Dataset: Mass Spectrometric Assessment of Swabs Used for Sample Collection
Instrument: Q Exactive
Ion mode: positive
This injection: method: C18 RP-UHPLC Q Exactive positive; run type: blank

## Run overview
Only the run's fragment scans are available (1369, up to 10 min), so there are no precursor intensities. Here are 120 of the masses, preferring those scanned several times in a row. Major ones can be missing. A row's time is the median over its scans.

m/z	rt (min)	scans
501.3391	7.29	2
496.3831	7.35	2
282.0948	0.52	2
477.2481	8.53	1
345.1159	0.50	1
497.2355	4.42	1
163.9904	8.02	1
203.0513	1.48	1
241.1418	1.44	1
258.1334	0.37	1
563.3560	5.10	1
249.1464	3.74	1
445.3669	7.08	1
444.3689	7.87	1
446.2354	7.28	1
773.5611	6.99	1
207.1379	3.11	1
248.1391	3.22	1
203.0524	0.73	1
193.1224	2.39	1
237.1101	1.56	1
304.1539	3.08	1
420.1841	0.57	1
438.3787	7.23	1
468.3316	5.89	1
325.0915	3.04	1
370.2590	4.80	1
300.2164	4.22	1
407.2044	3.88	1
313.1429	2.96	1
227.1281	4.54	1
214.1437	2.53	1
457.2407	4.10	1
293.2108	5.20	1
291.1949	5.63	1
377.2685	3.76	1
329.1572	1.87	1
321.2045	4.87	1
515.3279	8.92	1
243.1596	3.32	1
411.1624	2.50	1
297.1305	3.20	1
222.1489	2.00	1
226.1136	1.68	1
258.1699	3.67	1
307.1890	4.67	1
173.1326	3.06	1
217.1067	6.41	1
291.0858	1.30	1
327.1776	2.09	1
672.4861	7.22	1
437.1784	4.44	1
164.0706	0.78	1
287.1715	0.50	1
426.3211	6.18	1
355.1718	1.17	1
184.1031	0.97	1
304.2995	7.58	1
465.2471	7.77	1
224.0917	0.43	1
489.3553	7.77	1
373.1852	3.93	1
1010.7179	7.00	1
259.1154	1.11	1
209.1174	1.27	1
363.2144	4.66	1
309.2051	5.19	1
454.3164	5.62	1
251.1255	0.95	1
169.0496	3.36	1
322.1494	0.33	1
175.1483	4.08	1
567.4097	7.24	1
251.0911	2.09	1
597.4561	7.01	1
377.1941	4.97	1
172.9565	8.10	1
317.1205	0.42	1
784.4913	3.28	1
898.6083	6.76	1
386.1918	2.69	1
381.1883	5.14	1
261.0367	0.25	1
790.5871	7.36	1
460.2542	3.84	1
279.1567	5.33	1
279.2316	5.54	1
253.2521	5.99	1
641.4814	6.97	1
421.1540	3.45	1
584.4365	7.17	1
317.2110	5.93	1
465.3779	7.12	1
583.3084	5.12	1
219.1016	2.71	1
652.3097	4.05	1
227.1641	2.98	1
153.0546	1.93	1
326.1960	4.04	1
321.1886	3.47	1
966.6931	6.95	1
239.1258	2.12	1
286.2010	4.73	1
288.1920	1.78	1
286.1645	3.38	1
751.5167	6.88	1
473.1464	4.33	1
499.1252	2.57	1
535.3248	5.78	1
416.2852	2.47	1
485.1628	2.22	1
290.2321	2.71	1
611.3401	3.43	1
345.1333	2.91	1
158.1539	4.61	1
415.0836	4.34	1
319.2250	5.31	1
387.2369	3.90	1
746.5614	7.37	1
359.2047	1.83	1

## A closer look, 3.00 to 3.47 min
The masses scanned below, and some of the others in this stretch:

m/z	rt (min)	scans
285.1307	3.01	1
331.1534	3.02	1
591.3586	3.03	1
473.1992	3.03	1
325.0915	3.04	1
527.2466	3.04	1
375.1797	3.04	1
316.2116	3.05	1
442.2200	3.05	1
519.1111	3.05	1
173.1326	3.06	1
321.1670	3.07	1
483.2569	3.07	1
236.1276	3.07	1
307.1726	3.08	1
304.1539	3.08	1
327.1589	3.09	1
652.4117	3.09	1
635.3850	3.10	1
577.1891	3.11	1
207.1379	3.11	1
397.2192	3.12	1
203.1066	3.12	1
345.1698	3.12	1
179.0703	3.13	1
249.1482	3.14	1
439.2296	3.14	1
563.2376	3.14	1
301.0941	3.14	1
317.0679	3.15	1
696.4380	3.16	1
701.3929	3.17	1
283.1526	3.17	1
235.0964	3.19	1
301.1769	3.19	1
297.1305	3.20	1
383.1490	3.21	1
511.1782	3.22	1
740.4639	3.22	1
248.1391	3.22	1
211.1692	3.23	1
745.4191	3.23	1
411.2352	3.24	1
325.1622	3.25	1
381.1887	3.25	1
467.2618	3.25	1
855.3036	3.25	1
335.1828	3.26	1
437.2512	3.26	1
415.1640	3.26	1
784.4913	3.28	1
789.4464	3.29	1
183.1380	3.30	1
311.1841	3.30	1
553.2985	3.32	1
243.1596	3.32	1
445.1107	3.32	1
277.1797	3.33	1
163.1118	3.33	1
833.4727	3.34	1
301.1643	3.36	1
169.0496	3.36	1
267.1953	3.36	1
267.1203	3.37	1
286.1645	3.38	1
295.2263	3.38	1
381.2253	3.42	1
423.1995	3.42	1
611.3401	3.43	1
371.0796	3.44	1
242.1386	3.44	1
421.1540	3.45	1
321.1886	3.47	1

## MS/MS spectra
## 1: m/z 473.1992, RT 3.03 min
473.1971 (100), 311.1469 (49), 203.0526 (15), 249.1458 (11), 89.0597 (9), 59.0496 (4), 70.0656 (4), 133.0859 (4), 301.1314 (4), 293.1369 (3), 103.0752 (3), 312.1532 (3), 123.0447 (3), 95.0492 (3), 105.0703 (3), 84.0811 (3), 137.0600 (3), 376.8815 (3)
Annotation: Likely formula C20H34O11 ([M+Na]+, ion C20H34NaO11+). Confidence 0.96.
Peak formulas, by exact mass: m/z 473.1971 C20H34NaO11+ (precursor); m/z 311.1469 C14H24NaO6+; m/z 293.1369 C14H22NaO5+; m/z 249.1458 C13H22NaO3+; m/z 203.0526 C6H12NaO6+; m/z 137.0600 C8H9O2+; m/z 133.0859 C6H13O3+; m/z 123.0447 C7H7O2+; m/z 105.0703 C8H9+; m/z 103.0752 C5H11O2+; m/z 95.0492 C6H7O+; m/z 89.0597 C4H9O2+; m/z 59.0496 C3H7O+

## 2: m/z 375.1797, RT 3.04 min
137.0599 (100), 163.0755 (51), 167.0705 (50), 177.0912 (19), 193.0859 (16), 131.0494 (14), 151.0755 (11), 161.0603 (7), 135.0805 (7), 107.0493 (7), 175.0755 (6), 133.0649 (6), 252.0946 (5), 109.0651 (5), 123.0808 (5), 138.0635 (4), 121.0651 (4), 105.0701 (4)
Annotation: The ion is C21H27O6+. Confidence 1.00.
Possible structures (probability): 0.18 COc1cc(CC(CO)C(CO)Cc2cc(OC)c(O)c(OC)c2)ccc1O as [M+H-H2O]+; 0.04 COc1cc(CC2COCC2Cc2cc(OC)c(O)c(OC)c2)ccc1O as [M+H]+ (in silico); 0.78 not listed
Peak formulas, by exact mass: m/z 193.0859 C11H13O3+; m/z 177.0912 C11H13O2+; m/z 175.0755 C11H11O2+; m/z 167.0705 C9H11O3+; m/z 163.0755 C10H11O2+; m/z 161.0603 C10H9O2+; m/z 151.0755 C9H11O2+; m/z 137.0599 C8H9O2+; m/z 135.0805 C9H11O+; m/z 133.0649 C9H9O+; m/z 131.0494 C9H7O+; m/z 123.0808 C8H11O+; m/z 109.0651 C7H9O+; m/z 107.0493 C7H7O+

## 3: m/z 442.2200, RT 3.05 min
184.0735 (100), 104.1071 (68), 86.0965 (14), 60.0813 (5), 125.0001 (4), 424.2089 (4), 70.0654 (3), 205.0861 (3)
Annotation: Likely formula C18H36NO9P ([M+H]+, ion C18H37NO9P+). Confidence 0.91. Class: Glycerophospholipids.
Peak formulas, by exact mass: m/z 184.0735 C5H15NO4P+; m/z 125.0001 C2H6O4P+; m/z 104.1071 C5H14NO+; m/z 86.0965 C5H12N+; m/z 60.0813 C3H10N+

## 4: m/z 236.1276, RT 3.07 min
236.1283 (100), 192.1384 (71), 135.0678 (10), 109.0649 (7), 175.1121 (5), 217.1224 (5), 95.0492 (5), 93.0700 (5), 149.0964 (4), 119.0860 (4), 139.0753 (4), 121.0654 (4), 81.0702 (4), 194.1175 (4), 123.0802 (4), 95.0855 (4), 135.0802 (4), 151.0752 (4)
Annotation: The ion is C13H18NO3+. Confidence 0.99.
Peak formulas, by exact mass: m/z 236.1283 C13H18NO3+ (precursor); m/z 194.1175 C11H16NO2+; m/z 192.1384 C12H18NO+; m/z 175.1121 C12H15O+; m/z 151.0752 C9H11O2+; m/z 149.0964 C10H13O+; m/z 139.0753 C8H11O2+; m/z 135.0802 C9H11O+; m/z 135.0678 C8H9NO+•; m/z 123.0802 C8H11O+; m/z 121.0654 C8H9O+; m/z 119.0860 C9H11+; m/z 109.0649 C7H9O+; m/z 95.0855 C7H11+; m/z 95.0492 C6H7O+; m/z 93.0700 C7H9+; m/z 81.0702 C6H9+

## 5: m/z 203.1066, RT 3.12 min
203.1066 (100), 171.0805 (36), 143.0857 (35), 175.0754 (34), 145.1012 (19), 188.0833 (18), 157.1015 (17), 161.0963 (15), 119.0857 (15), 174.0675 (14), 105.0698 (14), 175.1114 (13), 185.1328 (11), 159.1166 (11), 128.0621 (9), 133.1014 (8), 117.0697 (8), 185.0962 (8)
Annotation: The ion is C13H15O2+. Confidence 1.00.
Peak formulas, by exact mass: m/z 203.1066 C13H15O2+ (precursor); m/z 188.0833 C12H12O2+•; m/z 185.0962 C13H13O+; m/z 175.1114 C12H15O+; m/z 175.0754 C11H11O2+; m/z 174.0675 C11H10O2+•; m/z 171.0805 C12H11O+; m/z 161.0963 C11H13O+; m/z 159.1166 C12H15+; m/z 157.1015 C12H13+; m/z 145.1012 C11H13+; m/z 143.0857 C11H11+; m/z 133.1014 C10H13+; m/z 128.0621 C10H8+•; m/z 119.0857 C9H11+; m/z 117.0697 C9H9+; m/z 105.0698 C8H9+

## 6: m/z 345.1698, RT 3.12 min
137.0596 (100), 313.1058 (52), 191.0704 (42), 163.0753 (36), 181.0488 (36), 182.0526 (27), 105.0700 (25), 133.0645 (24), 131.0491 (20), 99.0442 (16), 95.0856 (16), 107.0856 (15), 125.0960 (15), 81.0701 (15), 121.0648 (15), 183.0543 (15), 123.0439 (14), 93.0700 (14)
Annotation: Likely formula C20H24O5 ([M+H]+, ion C20H25O5+). Confidence 0.92.
Possible structures for C20H26O6 [M+H-H2O]+ (probability): 0.12 Secoisolariciresinol, COc1cc(CC(CO)C(CO)Cc2ccc(O)c(OC)c2)ccc1O; 0.88 not listed
Peak formulas, by exact mass: m/z 191.0704 C11H11O3+; m/z 181.0488 C9H9O4+; m/z 163.0753 C10H11O2+; m/z 137.0596 C8H9O2+; m/z 133.0645 C9H9O+; m/z 131.0491 C9H7O+; m/z 125.0960 C8H13O+; m/z 123.0439 C7H7O2+; m/z 121.0648 C8H9O+; m/z 107.0856 C8H11+; m/z 105.0700 C8H9+; m/z 99.0442 C5H7O2+; m/z 95.0856 C7H11+; m/z 93.0700 C7H9+; m/z 81.0701 C6H9+

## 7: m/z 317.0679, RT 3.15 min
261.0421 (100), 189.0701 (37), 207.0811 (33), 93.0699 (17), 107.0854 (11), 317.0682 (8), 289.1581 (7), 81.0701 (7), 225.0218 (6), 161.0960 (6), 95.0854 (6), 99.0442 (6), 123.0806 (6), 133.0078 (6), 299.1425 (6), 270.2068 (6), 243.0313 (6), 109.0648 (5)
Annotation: By mass alone: 123.0806 C8H11O+, 109.0648 C7H9O+, 107.0854 C8H11+, 99.0442 C5H7O2+, 95.0854 C7H11+, 93.0699 C7H9+, 81.0701 C6H9+.

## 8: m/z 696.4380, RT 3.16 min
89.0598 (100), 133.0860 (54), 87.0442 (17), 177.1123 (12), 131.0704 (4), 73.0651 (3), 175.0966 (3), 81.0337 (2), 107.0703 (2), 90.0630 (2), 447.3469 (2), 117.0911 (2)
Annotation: [M+NH4]+ of C30H62O16, probably HO-PEG15-OH, OCCOCCOCCOCCOCCOCCOCCOCCOCCOCCOCCOCCOCCOCCOCCO. Confidence 0.74. Class: Organooxygen compounds.
Possible structures for C30H62O16 [M+NH4]+ (probability): 0.74 HO-PEG15-OH, OCCOCCOCCOCCOCCOCCOCCOCCOCCOCCOCCOCCOCCOCCOCCO; 0.26 not listed
Peak formulas, by exact mass: m/z 177.1123 C8H17O4+; m/z 133.0860 C6H13O3+; m/z 131.0704 C6H11O3+; m/z 89.0598 C4H9O2+; m/z 87.0442 C4H7O2+

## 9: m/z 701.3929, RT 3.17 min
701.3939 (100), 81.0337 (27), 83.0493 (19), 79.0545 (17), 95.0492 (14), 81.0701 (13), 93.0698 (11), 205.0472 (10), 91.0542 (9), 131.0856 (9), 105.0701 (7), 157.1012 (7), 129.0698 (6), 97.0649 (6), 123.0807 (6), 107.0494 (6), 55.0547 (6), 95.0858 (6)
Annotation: Elutes with scan 8, and together they fit one molecule, C30H62O16, as [M+NH4]+ there and [M+Na]+ here. [M+Na]+ of C30H62O16; a weak lead is HO-PEG15-OH, OCCOCCOCCOCCOCCOCCOCCOCCOCCOCCOCCOCCOCCOCCOCCO or something close to it. This ion alone may not settle the call. Confidence 0.70.
Peak formulas, by exact mass: m/z 701.3939 C30H62NaO16+ (precursor); m/z 157.1012 C12H13+; m/z 131.0856 C10H11+; m/z 129.0698 C10H9+; m/z 123.0807 C8H11O+; m/z 107.0494 C7H7O+; m/z 105.0701 C8H9+; m/z 97.0649 C6H9O+; m/z 95.0858 C7H11+; m/z 95.0492 C6H7O+; m/z 93.0698 C7H9+; m/z 91.0542 C7H7+; m/z 83.0493 C5H7O+; m/z 81.0701 C6H9+; m/z 81.0337 C5H5O+; m/z 79.0545 C6H7+; m/z 55.0547 C4H7+

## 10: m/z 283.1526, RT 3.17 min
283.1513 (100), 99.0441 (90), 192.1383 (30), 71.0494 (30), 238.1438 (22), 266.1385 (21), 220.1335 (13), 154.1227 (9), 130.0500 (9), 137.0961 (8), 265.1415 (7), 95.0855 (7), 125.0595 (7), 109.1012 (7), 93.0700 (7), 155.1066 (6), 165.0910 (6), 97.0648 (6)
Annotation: By mass alone: 155.1066 C9H15O2+, 154.1227 C9H16NO+, 137.0961 C9H13O+, 125.0595 C7H9O2+, 109.1012 C8H13+, 99.0441 C5H7O2+, 97.0648 C6H9O+, 95.0855 C7H11+, 93.0700 C7H9+, 71.0494 C4H7O+.

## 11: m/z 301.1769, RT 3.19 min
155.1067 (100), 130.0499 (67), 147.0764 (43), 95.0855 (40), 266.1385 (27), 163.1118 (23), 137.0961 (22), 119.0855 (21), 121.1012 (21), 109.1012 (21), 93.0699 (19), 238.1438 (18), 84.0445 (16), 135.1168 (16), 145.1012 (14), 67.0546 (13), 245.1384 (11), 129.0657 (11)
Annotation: Likely formula C14H24N2O5 ([M+H]+, ion C14H25N2O5+). Confidence 0.94. Class: Carboxylic acids and derivatives.
Peak formulas, by exact mass: m/z 266.1385 C14H20NO4+; m/z 245.1384 C12H21O5+; m/z 238.1438 C13H20NO3+; m/z 163.1118 C11H15O+; m/z 155.1067 C9H15O2+; m/z 147.0764 C5H11N2O3+; m/z 145.1012 C11H13+; m/z 137.0961 C9H13O+; m/z 135.1168 C10H15+; m/z 130.0499 C5H8NO3+; m/z 129.0657 C5H9N2O2+; m/z 121.1012 C9H13+; m/z 119.0855 C9H11+; m/z 109.1012 C8H13+; m/z 95.0855 C7H11+; m/z 93.0699 C7H9+; m/z 84.0445 C4H6NO+; m/z 67.0546 C5H7+

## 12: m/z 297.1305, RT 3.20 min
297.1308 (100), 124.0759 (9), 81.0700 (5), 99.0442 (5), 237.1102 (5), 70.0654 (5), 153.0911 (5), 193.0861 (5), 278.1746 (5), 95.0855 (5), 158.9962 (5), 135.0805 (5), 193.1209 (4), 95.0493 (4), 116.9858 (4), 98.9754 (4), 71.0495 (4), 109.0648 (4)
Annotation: Losses from the precursor: C2H4O2 to 237.1102. By mass alone: 135.0805 C9H11O+, 124.0759 C7H10NO+, 109.0648 C7H9O+, 99.0442 C5H7O2+, 95.0855 C7H11+, 95.0493 C6H7O+, 81.0700 C6H9+, 71.0495 C4H7O+, 70.0654 C4H8N+.

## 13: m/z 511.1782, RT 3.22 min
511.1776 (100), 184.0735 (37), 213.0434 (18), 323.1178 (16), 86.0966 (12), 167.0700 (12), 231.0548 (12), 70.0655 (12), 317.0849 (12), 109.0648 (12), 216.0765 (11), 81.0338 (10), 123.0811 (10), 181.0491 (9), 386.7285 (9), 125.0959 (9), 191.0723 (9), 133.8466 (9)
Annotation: By mass alone: 125.0959 C8H13O+, 123.0811 C8H11O+, 109.0648 C7H9O+, 86.0966 C5H12N+, 81.0338 C5H5O+, 70.0655 C4H8N+.

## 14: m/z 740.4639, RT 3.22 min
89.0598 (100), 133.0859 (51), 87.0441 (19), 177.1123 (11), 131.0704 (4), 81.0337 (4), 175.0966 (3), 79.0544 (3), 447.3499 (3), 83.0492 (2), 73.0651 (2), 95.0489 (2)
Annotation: [M+NH4]+ of C32H66O17, probably HO-PEG16-OH, OCCOCCOCCOCCOCCOCCOCCOCCOCCOCCOCCOCCOCCOCCOCCOCCO. Confidence 0.83. Class: Organooxygen compounds.
Possible structures for C32H66O17 [M+NH4]+ (probability): 0.83 HO-PEG16-OH, OCCOCCOCCOCCOCCOCCOCCOCCOCCOCCOCCOCCOCCOCCOCCOCCO; 0.17 not listed
Peak formulas, by exact mass: m/z 177.1123 C8H17O4+; m/z 133.0859 C6H13O3+; m/z 131.0704 C6H11O3+; m/z 89.0598 C4H9O2+; m/z 87.0441 C4H7O2+; m/z 81.0337 C5H5O+

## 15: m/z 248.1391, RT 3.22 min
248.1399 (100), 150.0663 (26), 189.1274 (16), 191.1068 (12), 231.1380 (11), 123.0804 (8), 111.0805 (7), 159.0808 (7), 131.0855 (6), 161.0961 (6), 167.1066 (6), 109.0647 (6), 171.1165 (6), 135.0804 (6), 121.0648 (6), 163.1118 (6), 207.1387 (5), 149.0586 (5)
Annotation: [M+H]+ of C13H17N3O2; best candidate, uncertain: 3,N4-4-Oxo-(2E)-nonenal-cytosine, CCCCCC(=O)Cc1cnc2cc[nH]c(=O)n12. Confidence 0.52.
Possible structures for C13H17N3O2 [M+H]+ (probability): 0.52 3,N4-4-Oxo-(2E)-nonenal-cytosine, CCCCCC(=O)Cc1cnc2cc[nH]c(=O)n12; 0.04 2-ethyl-N-(2-oxo-1,3-dihydrobenzimidazol-5-yl)butanamide, CCC(CC)C(=O)Nc1ccc2[nH]c(=O)[nH]c2c1; 0.44 not listed
Peak formulas, by exact mass: m/z 248.1399 C13H18N3O2+ (precursor); m/z 191.1068 C12H15O2+; m/z 167.1066 C10H15O2+; m/z 163.1118 C11H15O+; m/z 161.0961 C11H13O+; m/z 159.0808 C11H11O+; m/z 150.0663 C7H8N3O+; m/z 149.0586 C7H7N3O+•; m/z 135.0804 C9H11O+; m/z 131.0855 C10H11+; m/z 123.0804 C8H11O+; m/z 121.0648 C8H9O+; m/z 111.0805 C7H11O+; m/z 109.0647 C7H9O+

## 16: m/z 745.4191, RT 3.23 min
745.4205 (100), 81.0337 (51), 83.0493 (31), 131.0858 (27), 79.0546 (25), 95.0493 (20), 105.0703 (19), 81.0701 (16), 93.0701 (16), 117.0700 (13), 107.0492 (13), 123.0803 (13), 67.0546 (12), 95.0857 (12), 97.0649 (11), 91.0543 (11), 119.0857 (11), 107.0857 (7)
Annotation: Appears at about the same time as scan 14, and the two masses fit one molecule, C32H66O17, as [M+NH4]+ there and [M+Na]+ here. [M+Na]+ of C32H66O17, probably HO-PEG16-OH, OCCOCCOCCOCCOCCOCCOCCOCCOCCOCCOCCOCCOCCOCCOCCOCCO. Confidence 0.78. Class: Organooxygen compounds. This ion alone may not settle the call.
Peak formulas, by exact mass: m/z 745.4205 C32H66NaO17+ (precursor); m/z 131.0858 C10H11+; m/z 123.0803 C8H11O+; m/z 119.0857 C9H11+; m/z 117.0700 C9H9+; m/z 107.0857 C8H11+; m/z 107.0492 C7H7O+; m/z 105.0703 C8H9+; m/z 97.0649 C6H9O+; m/z 95.0857 C7H11+; m/z 95.0493 C6H7O+; m/z 93.0701 C7H9+; m/z 91.0543 C7H7+; m/z 83.0493 C5H7O+; m/z 81.0701 C6H9+; m/z 81.0337 C5H5O+; m/z 79.0546 C6H7+; m/z 67.0546 C5H7+

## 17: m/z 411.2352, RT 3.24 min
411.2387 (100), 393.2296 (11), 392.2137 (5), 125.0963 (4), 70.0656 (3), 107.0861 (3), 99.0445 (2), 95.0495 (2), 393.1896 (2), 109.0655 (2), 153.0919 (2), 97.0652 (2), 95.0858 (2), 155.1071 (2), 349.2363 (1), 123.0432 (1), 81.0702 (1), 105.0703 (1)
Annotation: By mass alone: 155.1071 C9H15O2+, 125.0963 C8H13O+, 107.0861 C8H11+, 105.0703 C8H9+, 99.0445 C5H7O2+, 97.0652 C6H9O+, 95.0858 C7H11+, 95.0495 C6H7O+, 81.0702 C6H9+, 70.0656 C4H8N+.

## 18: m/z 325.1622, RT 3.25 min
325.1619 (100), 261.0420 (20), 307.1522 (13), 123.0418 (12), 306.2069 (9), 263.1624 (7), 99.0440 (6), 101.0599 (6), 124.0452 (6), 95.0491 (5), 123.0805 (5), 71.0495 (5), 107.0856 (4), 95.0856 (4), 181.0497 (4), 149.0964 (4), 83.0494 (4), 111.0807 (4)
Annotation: Best ion formula, uncertain: C15H26NaO6+. Confidence 0.58.
Peak formulas, by exact mass: m/z 325.1619 C15H26NaO6+ (precursor); m/z 307.1522 C15H24NaO5+; m/z 263.1624 C14H24NaO3+; m/z 149.0964 C10H13O+; m/z 123.0805 C8H11O+; m/z 123.0418 C5H8NaO2+; m/z 111.0807 C7H11O+; m/z 107.0856 C8H11+; m/z 101.0599 C5H9O2+; m/z 99.0440 C5H7O2+; m/z 95.0856 C7H11+; m/z 95.0491 C6H7O+; m/z 83.0494 C5H7O+; m/z 71.0495 C4H7O+

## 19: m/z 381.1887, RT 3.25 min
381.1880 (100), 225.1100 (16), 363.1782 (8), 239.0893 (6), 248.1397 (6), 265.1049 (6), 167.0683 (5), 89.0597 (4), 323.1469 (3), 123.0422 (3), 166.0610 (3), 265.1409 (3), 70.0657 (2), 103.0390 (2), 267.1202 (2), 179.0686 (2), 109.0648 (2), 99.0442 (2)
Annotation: Losses from the precursor: H2O to 363.1782. By mass alone: 109.0648 C7H9O+, 103.0390 C4H7O3+, 99.0442 C5H7O2+, 89.0597 C4H9O2+, 70.0657 C4H8N+.

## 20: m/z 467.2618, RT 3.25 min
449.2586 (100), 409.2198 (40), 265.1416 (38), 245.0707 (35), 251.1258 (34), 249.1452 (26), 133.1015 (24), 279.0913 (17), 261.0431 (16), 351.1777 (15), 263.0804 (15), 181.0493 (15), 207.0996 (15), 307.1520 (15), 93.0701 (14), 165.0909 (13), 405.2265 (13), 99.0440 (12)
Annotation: Best ion formula, uncertain: C23H40NaO8+. This scan alone may not settle the call. Confidence 0.68.
Peak formulas, by exact mass: m/z 409.2198 C20H34NaO7+; m/z 351.1777 C17H28NaO6+; m/z 307.1520 C15H24NaO5+; m/z 265.1416 C13H22NaO4+; m/z 251.1258 C12H20NaO4+; m/z 207.0996 C10H16NaO3+; m/z 181.0493 C9H9O4+; m/z 165.0909 C10H13O2+; m/z 133.1015 C10H13+; m/z 99.0440 C5H7O2+; m/z 93.0701 C7H9+

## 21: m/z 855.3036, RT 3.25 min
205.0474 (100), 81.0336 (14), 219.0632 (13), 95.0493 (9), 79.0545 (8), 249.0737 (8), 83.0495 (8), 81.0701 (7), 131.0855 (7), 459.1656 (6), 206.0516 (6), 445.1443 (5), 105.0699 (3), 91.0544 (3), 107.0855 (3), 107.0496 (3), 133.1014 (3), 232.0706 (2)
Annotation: By mass alone: 131.0855 C10H11+, 95.0493 C6H7O+, 83.0495 C5H7O+, 81.0701 C6H9+, 81.0336 C5H5O+, 79.0545 C6H7+.

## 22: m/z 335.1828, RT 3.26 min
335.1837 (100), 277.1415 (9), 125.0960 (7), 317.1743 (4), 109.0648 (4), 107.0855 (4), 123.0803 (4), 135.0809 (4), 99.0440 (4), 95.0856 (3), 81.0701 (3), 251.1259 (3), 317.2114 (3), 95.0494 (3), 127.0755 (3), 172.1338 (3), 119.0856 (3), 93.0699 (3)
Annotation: Likely formula C17H28O5 ([M+Na]+, ion C17H28NaO5+). Confidence 0.76.
Peak formulas, by exact mass: m/z 335.1837 C17H28NaO5+ (precursor); m/z 277.1415 C14H22NaO4+; m/z 251.1259 C12H20NaO4+; m/z 135.0809 C9H11O+; m/z 127.0755 C7H11O2+; m/z 125.0960 C8H13O+; m/z 123.0803 C8H11O+; m/z 119.0856 C9H11+; m/z 109.0648 C7H9O+; m/z 107.0855 C8H11+; m/z 99.0440 C5H7O2+; m/z 95.0856 C7H11+; m/z 95.0494 C6H7O+; m/z 93.0699 C7H9+; m/z 81.0701 C6H9+

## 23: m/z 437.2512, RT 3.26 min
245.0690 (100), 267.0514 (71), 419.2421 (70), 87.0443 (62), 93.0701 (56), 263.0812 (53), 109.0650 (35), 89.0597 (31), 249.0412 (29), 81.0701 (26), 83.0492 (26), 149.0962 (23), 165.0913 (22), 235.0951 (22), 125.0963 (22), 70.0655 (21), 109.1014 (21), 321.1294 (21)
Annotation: Losses from the precursor: H2O to 419.2421. By mass alone: 165.0913 C10H13O2+, 149.0962 C10H13O+, 125.0963 C8H13O+, 109.1014 C8H13+, 109.0650 C7H9O+, 93.0701 C7H9+, 89.0597 C4H9O2+, 87.0443 C4H7O2+, 83.0492 C5H7O+, 81.0701 C6H9+, 70.0655 C4H8N+.

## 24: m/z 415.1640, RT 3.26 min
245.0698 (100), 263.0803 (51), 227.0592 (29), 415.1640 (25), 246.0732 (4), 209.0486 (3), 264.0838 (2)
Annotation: No confident match or formula.

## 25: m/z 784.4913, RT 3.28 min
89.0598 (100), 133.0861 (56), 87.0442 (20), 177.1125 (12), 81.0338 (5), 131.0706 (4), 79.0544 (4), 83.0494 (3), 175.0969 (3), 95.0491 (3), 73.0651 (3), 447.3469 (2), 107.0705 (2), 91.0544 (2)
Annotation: [M+NH4]+ of C34H70O18, probably HO-PEG17-OH, OCCOCCOCCOCCOCCOCCOCCOCCOCCOCCOCCOCCOCCOCCOCCOCCOCCO. Confidence 0.86. Class: Organooxygen compounds.
Possible structures for C34H70O18 [M+NH4]+ (probability): 0.86 HO-PEG17-OH, OCCOCCOCCOCCOCCOCCOCCOCCOCCOCCOCCOCCOCCOCCOCCOCCOCCO; 0.14 not listed
Peak formulas, by exact mass: m/z 177.1125 C8H17O4+; m/z 133.0861 C6H13O3+; m/z 131.0706 C6H11O3+; m/z 89.0598 C4H9O2+; m/z 87.0442 C4H7O2+; m/z 81.0338 C5H5O+

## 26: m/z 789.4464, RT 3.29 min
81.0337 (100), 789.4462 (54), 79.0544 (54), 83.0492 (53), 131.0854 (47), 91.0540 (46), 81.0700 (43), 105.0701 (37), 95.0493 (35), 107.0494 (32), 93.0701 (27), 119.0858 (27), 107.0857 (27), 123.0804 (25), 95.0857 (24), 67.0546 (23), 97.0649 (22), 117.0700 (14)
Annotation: Comes out with scan 25, and together they fit one molecule, C34H70O18, as [M+NH4]+ there and [M+Na]+ here. [M+Na]+ of C34H70O18; best candidate, uncertain: HO-PEG17-OH, OCCOCCOCCOCCOCCOCCOCCOCCOCCOCCOCCOCCOCCOCCOCCOCCOCCO. This ion alone may not settle the call. Confidence 0.69.
Peak formulas, by exact mass: m/z 789.4462 C34H70NaO18+ (precursor); m/z 131.0854 C10H11+; m/z 123.0804 C8H11O+; m/z 119.0858 C9H11+; m/z 117.0700 C9H9+; m/z 107.0857 C8H11+; m/z 107.0494 C7H7O+; m/z 105.0701 C8H9+; m/z 97.0649 C6H9O+; m/z 95.0857 C7H11+; m/z 95.0493 C6H7O+; m/z 93.0701 C7H9+; m/z 91.0540 C7H7+; m/z 83.0492 C5H7O+; m/z 81.0700 C6H9+; m/z 81.0337 C5H5O+; m/z 79.0544 C6H7+; m/z 67.0546 C5H7+

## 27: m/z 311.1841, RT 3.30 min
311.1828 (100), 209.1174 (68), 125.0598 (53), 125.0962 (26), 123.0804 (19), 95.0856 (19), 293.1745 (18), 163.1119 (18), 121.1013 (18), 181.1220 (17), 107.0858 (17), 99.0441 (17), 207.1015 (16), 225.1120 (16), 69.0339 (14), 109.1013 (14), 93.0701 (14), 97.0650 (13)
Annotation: Probably not a sample metabolite as such: calcium adduct ion, CaC11H31N2O5+. Confidence 0.59.

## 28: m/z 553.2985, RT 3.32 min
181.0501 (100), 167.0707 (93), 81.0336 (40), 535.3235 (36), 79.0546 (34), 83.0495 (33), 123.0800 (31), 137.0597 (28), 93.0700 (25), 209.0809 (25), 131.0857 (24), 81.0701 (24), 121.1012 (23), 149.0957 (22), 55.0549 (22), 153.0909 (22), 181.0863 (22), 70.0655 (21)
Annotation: By mass alone: 167.0707 C9H11O3+, 131.0857 C10H11+, 121.1012 C9H13+, 93.0700 C7H9+, 83.0495 C5H7O+, 81.0701 C6H9+, 81.0336 C5H5O+, 79.0546 C6H7+, 70.0655 C4H8N+.

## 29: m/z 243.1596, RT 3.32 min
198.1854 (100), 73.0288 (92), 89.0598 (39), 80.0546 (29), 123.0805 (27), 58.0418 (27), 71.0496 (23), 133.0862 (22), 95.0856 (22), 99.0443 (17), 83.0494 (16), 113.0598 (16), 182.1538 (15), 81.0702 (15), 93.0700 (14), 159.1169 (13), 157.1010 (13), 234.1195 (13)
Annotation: Best ion formula, uncertain: C13H23O4+. This ion alone may not settle the call. Confidence 0.60.
Peak formulas, by exact mass: m/z 159.1169 C12H15+; m/z 157.1010 C12H13+; m/z 133.0862 C6H13O3+; m/z 123.0805 C8H11O+; m/z 113.0598 C6H9O2+; m/z 99.0443 C5H7O2+; m/z 95.0856 C7H11+; m/z 93.0700 C7H9+; m/z 89.0598 C4H9O2+; m/z 83.0494 C5H7O+; m/z 81.0702 C6H9+; m/z 73.0288 C3H5O2+; m/z 71.0496 C4H7O+

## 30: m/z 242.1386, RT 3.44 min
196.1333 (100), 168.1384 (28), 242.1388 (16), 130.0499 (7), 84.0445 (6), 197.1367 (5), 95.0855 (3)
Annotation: Likely formula C12H19NO4 ([M+H]+, ion C12H20NO4+). Confidence 0.89. Class: Carboxylic acids and derivatives.
Peak formulas, by exact mass: m/z 242.1388 C12H20NO4+ (precursor); m/z 196.1333 C11H18NO2+; m/z 168.1384 C10H18NO+; m/z 130.0499 C5H8NO3+; m/z 84.0445 C4H6NO+

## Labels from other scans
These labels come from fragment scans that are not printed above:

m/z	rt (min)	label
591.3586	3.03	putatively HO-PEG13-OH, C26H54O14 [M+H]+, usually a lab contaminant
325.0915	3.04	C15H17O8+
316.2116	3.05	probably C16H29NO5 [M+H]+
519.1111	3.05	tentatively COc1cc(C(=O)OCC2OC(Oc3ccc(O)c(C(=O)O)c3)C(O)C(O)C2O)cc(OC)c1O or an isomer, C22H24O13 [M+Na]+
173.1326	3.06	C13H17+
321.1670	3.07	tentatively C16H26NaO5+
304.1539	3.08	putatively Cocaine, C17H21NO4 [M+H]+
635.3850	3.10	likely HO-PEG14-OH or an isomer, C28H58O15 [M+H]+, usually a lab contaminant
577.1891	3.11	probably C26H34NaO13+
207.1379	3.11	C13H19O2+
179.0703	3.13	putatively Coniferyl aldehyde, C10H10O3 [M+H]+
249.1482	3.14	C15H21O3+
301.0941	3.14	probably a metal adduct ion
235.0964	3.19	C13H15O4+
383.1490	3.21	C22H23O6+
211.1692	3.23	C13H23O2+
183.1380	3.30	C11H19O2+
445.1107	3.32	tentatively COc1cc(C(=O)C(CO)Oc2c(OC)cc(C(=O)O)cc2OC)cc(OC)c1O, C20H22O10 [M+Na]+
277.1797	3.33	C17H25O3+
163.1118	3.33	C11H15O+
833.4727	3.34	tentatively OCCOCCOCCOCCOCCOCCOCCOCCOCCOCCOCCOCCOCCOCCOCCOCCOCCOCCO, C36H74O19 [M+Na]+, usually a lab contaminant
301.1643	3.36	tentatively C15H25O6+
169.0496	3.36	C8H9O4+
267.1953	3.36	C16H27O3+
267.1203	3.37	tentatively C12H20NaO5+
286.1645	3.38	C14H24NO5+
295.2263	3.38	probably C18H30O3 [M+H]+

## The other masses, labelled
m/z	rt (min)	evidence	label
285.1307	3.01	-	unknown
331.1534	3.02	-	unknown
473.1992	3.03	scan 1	probably C20H34O11 [M+Na]+
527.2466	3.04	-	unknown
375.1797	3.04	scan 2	C21H27O6+
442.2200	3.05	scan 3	probably C18H36NO9P [M+H]+
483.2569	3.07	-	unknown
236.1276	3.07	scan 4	C13H18NO3+
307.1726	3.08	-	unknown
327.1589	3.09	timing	probably [M+H-H2O]+ of the molecule that gives 345.1698 (C20H24O5)
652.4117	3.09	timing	probably [M+NH4]+ of the molecule that gives 635.3850 (likely HO-PEG14-OH or an isomer), usually a lab contaminant
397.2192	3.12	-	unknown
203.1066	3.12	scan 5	C13H15O2+
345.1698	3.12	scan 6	probably C20H24O5 [M+H]+
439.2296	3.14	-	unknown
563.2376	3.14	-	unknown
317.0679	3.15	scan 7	unknown
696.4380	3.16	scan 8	likely HO-PEG15-OH, C30H62O16 [M+NH4]+, usually a lab contaminant
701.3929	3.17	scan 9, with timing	probably [M+Na]+ of the molecule that gives 696.4380 (likely HO-PEG15-OH), usually a lab contaminant
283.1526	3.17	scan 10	unknown
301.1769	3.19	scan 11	probably C14H24N2O5 [M+H]+
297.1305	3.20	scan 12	unknown
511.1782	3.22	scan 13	unknown
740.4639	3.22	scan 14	likely HO-PEG16-OH, C32H66O17 [M+NH4]+, usually a lab contaminant
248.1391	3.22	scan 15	tentatively 3,N4-4-Oxo-(2E)-nonenal-cytosine, C13H17N3O2 [M+H]+
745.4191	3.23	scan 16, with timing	probably [M+Na]+ of the molecule that gives 740.4639 (likely HO-PEG16-OH), usually a lab contaminant
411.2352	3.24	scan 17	unknown
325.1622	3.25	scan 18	tentatively C15H26NaO6+
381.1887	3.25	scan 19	unknown
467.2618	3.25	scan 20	tentatively C23H40NaO8+
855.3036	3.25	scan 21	unknown
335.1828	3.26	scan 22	probably C17H28O5 [M+Na]+
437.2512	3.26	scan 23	unknown
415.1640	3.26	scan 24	unknown
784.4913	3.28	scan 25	likely HO-PEG17-OH, C34H70O18 [M+NH4]+, usually a lab contaminant
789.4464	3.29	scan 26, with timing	probably [M+Na]+ of the molecule that gives 784.4913 (likely HO-PEG17-OH), usually a lab contaminant
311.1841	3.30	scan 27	probably a calcium adduct ion
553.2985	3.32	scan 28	unknown
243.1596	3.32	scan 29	tentatively C13H23O4+
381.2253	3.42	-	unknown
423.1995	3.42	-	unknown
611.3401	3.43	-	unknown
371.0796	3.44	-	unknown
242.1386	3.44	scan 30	probably C12H19NO4 [M+H]+
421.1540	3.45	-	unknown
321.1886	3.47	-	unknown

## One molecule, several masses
- At 3.10 min, 2 masses probably come from one molecule, likely HO-PEG14-OH or an isomer (C28H58O15), usually a lab contaminant: 635.3850 [M+H]+ and 652.4117 [M+NH4]+.
- At 3.12 min, 2 masses probably come from one molecule, C20H24O5: 345.1698 [M+H]+ and 327.1589 [M+H-H2O]+.
- At 3.16 min, 2 masses probably come from one molecule, likely HO-PEG15-OH (C30H62O16), usually a lab contaminant: 696.4380 [M+NH4]+ and 701.3929 [M+Na]+.
- At 3.22 min, 2 masses probably come from one molecule, likely HO-PEG16-OH (C32H66O17), usually a lab contaminant: 740.4639 [M+NH4]+ and 745.4191 [M+Na]+.
- At 3.28 min, 2 masses probably come from one molecule, likely HO-PEG17-OH (C34H70O18), usually a lab contaminant: 784.4913 [M+NH4]+ and 789.4464 [M+Na]+.